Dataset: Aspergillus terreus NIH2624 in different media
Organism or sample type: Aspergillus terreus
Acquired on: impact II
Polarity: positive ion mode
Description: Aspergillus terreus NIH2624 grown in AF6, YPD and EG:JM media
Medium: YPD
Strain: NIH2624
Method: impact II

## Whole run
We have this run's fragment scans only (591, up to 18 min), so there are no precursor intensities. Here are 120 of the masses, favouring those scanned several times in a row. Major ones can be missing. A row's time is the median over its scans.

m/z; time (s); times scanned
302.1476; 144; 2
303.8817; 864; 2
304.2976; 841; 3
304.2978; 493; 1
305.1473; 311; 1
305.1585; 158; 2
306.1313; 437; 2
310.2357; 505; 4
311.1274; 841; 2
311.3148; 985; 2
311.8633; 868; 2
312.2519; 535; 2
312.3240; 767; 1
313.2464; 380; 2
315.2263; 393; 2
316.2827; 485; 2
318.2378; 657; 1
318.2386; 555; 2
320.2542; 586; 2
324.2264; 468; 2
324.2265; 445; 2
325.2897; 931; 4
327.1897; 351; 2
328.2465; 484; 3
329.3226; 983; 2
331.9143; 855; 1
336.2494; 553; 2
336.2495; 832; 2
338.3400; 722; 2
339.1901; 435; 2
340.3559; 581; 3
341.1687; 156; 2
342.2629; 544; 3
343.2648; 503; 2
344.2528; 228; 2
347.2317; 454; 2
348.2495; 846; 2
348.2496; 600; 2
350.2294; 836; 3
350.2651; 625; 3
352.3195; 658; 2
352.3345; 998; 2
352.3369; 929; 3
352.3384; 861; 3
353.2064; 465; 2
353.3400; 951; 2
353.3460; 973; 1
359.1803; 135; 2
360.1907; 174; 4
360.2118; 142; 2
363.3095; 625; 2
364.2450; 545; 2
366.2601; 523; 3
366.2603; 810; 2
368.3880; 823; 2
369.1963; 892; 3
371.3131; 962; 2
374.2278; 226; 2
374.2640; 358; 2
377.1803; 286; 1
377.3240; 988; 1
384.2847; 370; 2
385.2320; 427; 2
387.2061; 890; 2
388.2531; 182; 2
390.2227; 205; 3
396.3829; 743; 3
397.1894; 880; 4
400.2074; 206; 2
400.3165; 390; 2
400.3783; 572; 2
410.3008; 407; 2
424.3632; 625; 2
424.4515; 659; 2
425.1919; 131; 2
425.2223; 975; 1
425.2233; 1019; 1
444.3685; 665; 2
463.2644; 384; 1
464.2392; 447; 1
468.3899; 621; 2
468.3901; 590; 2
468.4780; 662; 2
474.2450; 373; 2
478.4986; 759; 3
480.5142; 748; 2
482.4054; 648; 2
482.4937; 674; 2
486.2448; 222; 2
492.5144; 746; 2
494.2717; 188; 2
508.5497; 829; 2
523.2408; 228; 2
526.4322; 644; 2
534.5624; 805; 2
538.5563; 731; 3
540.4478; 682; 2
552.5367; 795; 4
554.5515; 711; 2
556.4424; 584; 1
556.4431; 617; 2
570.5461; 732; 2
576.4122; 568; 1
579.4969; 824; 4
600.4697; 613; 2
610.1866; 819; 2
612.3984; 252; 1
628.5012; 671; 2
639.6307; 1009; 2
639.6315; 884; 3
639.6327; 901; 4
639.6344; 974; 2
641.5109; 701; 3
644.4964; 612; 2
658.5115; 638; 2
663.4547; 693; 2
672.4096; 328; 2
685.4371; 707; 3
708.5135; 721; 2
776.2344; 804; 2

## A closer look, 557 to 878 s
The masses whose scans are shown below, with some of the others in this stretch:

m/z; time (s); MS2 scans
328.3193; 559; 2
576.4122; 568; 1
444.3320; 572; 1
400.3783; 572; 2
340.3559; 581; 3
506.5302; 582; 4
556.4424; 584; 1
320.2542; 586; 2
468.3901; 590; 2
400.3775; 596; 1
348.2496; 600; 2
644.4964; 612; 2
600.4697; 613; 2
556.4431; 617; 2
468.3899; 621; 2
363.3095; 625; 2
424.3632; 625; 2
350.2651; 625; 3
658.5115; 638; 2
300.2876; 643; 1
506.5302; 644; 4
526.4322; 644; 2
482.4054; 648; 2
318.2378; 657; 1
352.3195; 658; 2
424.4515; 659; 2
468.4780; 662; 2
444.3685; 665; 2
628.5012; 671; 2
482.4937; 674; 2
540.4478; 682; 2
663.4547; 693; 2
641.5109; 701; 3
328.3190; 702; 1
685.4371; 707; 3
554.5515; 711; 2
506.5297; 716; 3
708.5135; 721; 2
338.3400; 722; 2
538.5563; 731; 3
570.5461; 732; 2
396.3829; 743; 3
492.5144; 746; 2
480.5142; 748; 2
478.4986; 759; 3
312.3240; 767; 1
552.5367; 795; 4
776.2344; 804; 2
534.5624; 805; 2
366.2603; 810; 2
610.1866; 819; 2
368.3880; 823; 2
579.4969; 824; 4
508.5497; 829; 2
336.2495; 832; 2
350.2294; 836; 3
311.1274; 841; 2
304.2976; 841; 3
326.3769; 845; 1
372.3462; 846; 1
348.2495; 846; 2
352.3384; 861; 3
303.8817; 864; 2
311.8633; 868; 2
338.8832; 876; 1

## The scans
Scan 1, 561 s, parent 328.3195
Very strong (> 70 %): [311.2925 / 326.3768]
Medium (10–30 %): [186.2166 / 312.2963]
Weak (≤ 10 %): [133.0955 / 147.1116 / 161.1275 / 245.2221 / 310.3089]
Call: Best ion formula, uncertain: C20H42NO2+. This scan alone may not settle the call. Some main peaks are unassigned, so the spectrum may be mixed.

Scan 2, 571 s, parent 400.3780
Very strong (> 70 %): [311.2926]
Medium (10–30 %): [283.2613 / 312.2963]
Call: Best ion formula, uncertain: C24H50NO3+.

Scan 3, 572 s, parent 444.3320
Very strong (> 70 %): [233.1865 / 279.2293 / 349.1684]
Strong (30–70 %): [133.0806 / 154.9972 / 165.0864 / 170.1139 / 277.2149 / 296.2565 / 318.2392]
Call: Best ion formula, uncertain: C24H46NO6+. Some main peaks are unassigned, so the spectrum may be mixed.

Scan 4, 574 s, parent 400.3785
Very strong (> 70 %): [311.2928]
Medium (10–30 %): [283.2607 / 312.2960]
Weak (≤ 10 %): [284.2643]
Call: Best ion formula, uncertain: C24H50NO3+.

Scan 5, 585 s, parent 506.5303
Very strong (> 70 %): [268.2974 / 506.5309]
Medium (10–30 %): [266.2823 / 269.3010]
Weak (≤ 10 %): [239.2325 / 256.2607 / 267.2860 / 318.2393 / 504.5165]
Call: Best ion formula, uncertain: C34H68NO+.

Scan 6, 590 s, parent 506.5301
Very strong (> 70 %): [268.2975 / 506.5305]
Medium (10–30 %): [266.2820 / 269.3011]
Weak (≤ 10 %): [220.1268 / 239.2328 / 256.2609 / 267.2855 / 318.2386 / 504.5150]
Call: Best ion formula, uncertain: C34H68NO+.

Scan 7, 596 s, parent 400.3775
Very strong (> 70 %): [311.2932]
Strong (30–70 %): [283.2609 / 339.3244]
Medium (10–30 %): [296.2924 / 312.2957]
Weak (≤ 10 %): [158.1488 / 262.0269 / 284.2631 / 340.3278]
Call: Best ion formula, uncertain: C24H50NO3+.

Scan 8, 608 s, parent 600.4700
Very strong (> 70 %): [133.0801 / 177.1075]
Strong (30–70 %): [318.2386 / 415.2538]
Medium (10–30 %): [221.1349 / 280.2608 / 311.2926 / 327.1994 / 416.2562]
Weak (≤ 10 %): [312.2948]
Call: Best ion formula, uncertain: C30H66NO10+. Some main peaks are unassigned, so the spectrum may be mixed.

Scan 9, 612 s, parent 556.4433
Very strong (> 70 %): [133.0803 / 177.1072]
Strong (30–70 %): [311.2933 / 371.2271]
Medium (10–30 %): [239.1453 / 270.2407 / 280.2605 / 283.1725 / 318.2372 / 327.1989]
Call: Ion C28H62NO9+, likely [M+NH4]+ of C28H58O9; structure open. Some main peaks are unassigned, so the spectrum may be mixed.

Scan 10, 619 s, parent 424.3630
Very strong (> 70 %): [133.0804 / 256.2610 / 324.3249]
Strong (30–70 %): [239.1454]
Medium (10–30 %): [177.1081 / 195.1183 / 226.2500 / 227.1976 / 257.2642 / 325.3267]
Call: Best ion formula, uncertain: C22H50NO6+.

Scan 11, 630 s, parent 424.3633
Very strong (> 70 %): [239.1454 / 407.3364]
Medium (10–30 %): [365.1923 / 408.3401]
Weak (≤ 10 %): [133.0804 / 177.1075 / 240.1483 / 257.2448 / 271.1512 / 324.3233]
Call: Best ion formula, uncertain: C22H50NO6+.

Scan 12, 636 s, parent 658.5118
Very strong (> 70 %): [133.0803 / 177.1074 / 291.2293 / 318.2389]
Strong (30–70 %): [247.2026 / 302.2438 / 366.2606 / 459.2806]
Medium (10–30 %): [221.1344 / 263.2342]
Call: Best ion formula, uncertain: C33H72NO11+. This spectrum alone may not be enough to confirm it.

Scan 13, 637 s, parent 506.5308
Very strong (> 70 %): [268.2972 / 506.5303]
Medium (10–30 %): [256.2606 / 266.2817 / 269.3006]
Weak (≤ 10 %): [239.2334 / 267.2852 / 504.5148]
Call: Best ion formula, uncertain: C34H68NO+.

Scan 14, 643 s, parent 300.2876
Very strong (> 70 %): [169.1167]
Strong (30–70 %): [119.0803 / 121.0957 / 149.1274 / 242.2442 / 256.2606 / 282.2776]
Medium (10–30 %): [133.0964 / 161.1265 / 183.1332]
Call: Best ion formula, uncertain: C18H38NO2+. Some main peaks are unassigned, so the spectrum may be mixed.

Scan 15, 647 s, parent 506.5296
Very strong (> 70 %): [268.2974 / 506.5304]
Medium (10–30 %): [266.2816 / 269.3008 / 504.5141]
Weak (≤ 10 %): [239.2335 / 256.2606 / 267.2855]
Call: Best ion formula, uncertain: C34H68NO+.

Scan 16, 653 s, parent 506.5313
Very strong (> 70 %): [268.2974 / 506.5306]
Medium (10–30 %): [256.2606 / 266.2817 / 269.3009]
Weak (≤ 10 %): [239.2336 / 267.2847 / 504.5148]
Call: Best ion formula, uncertain: C34H68NO+.

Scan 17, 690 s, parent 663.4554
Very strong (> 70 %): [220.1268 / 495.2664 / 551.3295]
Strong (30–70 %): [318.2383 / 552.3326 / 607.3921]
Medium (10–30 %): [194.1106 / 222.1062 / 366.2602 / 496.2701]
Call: [M+H]+ of C42H63O4P; a weak lead is Tris(2,4-di-tert-butylphenyl)phosphate, CC(C)(C)c1ccc(OP(=O)(Oc2ccc(C(C)(C)C)cc2C(C)(C)C)Oc2ccc(C(C)(C)C)cc2C(C)(C)C)c(C(C)(C)C)c1 or something close to it.

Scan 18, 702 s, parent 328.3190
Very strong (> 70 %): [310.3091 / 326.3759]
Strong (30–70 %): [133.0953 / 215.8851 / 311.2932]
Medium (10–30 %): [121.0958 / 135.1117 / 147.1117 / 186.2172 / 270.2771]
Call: Best ion formula, uncertain: C20H42NO2+. Some main peaks are unassigned, so the spectrum may be mixed.

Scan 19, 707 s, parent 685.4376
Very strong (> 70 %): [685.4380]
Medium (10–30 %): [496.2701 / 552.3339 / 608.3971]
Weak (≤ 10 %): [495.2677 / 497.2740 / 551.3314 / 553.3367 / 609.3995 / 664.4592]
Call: Tentatively Tris(2,4-di-tert-butylphenyl)phosphate, CC(C)(C)c1ccc(OP(=O)(Oc2ccc(C(C)(C)C)cc2C(C)(C)C)Oc2ccc(C(C)(C)C)cc2C(C)(C)C)c(C(C)(C)C)c1 (C42H63O4P, [M+Na]+). This ion alone may not settle the call. Estimated probability 0.63.
Peak formulas, by exact mass:
  m/z 496.2701 C28H42NaO4P+•
  m/z 552.3339 C32H50NaO4P+•
  m/z 685.4380 C42H63NaO4P+ precursor

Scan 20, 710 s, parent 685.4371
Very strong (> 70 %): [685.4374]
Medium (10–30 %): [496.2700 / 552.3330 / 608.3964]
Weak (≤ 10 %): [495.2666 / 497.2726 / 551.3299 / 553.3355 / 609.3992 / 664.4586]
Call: Ion C42H63NaO4P+, likely [M+Na]+ of C42H63O4P; structure open. Estimated probability 0.75.
Peak formulas, by exact mass:
  m/z 495.2666 C30H40O4P+
  m/z 496.2700 C28H42NaO4P+•
  m/z 551.3299 C34H48O4P+
  m/z 552.3330 C32H50NaO4P+•
  m/z 608.3964 C36H58NaO4P+•
  m/z 685.4374 C42H63NaO4P+ precursor

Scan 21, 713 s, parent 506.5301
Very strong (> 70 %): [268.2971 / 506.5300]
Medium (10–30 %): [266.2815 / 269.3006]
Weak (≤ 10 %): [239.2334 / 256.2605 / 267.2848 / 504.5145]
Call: Best ion formula, uncertain: C34H68NO+. Some main peaks are unassigned, so the spectrum may be mixed.

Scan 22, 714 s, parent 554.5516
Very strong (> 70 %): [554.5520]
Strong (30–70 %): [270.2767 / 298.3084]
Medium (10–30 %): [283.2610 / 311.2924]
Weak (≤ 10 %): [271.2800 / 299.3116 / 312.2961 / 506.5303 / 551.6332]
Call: Composition C35H72NO3+; not identified further.

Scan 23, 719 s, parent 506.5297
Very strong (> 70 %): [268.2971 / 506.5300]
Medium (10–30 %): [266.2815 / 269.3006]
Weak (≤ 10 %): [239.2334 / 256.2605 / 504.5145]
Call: Best ion formula, uncertain: C34H68NO+. Some main peaks are unassigned, so the spectrum may be mixed.

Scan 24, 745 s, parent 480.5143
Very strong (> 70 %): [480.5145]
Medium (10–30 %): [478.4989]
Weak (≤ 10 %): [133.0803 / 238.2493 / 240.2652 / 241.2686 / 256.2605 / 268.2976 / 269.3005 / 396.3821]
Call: Best ion formula, uncertain: C32H66NO+.

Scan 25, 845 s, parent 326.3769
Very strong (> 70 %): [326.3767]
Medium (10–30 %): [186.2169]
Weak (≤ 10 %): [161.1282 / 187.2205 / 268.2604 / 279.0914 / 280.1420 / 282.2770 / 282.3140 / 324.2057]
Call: Best ion formula, uncertain: C22H48N+.

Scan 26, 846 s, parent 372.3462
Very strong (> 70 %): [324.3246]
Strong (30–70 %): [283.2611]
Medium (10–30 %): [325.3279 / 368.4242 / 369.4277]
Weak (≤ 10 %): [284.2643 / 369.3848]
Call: Best ion formula, uncertain: C22H46NO3+.

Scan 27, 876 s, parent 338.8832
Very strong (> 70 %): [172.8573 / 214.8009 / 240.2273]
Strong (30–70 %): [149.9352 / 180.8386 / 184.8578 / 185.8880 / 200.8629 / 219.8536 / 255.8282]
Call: Likely inorganic or metal-containing ion. Estimated probability 0.65.

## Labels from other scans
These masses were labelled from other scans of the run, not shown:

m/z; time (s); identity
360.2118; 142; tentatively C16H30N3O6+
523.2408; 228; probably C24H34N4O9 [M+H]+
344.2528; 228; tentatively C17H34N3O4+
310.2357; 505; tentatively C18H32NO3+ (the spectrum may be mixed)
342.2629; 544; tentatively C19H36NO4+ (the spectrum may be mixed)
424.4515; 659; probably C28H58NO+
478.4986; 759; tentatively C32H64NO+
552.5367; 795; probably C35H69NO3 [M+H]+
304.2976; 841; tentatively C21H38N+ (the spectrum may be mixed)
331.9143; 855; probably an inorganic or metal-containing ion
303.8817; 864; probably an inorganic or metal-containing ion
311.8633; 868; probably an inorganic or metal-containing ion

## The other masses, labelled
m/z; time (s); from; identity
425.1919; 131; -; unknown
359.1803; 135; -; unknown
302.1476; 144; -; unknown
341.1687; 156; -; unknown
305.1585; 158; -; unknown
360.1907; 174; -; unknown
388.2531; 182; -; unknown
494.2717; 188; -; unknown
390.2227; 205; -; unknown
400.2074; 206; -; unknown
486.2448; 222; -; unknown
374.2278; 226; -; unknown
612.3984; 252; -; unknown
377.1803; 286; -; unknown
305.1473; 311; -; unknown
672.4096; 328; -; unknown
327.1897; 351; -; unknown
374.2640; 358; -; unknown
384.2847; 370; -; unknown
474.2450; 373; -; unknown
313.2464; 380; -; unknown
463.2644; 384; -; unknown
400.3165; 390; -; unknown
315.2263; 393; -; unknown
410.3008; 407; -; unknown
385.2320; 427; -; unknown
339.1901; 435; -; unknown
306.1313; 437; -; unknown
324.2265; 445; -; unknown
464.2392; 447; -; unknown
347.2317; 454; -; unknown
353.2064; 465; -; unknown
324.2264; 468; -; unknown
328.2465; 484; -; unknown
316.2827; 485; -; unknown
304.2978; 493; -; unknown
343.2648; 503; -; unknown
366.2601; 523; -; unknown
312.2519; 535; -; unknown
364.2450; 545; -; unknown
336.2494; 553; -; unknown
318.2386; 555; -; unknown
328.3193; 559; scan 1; tentatively C20H42NO2+ (the spectrum may be mixed)
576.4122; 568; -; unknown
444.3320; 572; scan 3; tentatively C24H46NO6+ (the spectrum may be mixed)
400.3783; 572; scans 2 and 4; tentatively C24H50NO3+
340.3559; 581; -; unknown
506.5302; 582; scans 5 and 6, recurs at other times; tentatively C34H68NO+ (perhaps background, or a peak's tail)
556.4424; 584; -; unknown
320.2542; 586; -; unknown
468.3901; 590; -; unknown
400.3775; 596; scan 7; tentatively C24H50NO3+
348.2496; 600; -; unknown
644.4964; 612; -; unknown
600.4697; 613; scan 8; tentatively C30H66NO10+ (the spectrum may be mixed)
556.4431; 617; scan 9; probably C28H58O9 [M+NH4]+ (the spectrum may be mixed)
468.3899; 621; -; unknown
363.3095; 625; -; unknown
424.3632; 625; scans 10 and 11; tentatively C22H50NO6+
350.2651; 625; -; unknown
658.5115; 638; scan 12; tentatively C33H72NO11+, in a PEG-type series, so probably a contaminant
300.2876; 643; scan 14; tentatively C18H38NO2+ (the spectrum may be mixed)
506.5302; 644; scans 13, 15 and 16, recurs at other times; tentatively C34H68NO+ (perhaps background, or a peak's tail)
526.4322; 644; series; likely a PEG-type polymer or detergent, one of a series 44.026 Da apart in neutral mass
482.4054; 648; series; likely a PEG-type polymer or detergent, one of a series 44.026 Da apart in neutral mass
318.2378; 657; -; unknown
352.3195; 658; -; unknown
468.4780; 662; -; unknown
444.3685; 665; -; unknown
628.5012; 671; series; likely a PEG-type polymer or detergent, one of a series 44.026 Da apart in neutral mass
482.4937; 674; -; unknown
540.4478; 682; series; likely a PEG-type polymer or detergent, one of a series 44.026 Da apart in neutral mass
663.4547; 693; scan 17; tentatively Tris(2,4-di-tert-butylphenyl)phosphate or an isomer, C42H63O4P [M+H]+, usually a lab contaminant
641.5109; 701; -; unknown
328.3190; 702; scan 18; tentatively C20H42NO2+ (the spectrum may be mixed)
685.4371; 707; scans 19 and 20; tentatively Tris(2,4-di-tert-butylphenyl)phosphate, C42H63O4P [M+Na]+, usually a lab contaminant
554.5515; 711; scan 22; probably C35H72NO3+
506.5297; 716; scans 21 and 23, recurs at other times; tentatively C34H68NO+ (the spectrum may be mixed) (perhaps background, or a peak's tail)
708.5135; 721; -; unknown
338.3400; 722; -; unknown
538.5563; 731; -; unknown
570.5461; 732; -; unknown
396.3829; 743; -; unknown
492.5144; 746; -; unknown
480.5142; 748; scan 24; tentatively C32H66NO+
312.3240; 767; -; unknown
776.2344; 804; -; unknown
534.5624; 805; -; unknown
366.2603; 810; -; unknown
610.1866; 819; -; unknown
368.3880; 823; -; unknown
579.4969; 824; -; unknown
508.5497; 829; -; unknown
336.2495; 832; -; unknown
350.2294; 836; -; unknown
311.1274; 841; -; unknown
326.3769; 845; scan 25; tentatively C22H48N+
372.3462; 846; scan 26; tentatively C22H46NO3+
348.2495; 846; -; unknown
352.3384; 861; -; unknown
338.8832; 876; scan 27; probably an inorganic or metal-containing ion
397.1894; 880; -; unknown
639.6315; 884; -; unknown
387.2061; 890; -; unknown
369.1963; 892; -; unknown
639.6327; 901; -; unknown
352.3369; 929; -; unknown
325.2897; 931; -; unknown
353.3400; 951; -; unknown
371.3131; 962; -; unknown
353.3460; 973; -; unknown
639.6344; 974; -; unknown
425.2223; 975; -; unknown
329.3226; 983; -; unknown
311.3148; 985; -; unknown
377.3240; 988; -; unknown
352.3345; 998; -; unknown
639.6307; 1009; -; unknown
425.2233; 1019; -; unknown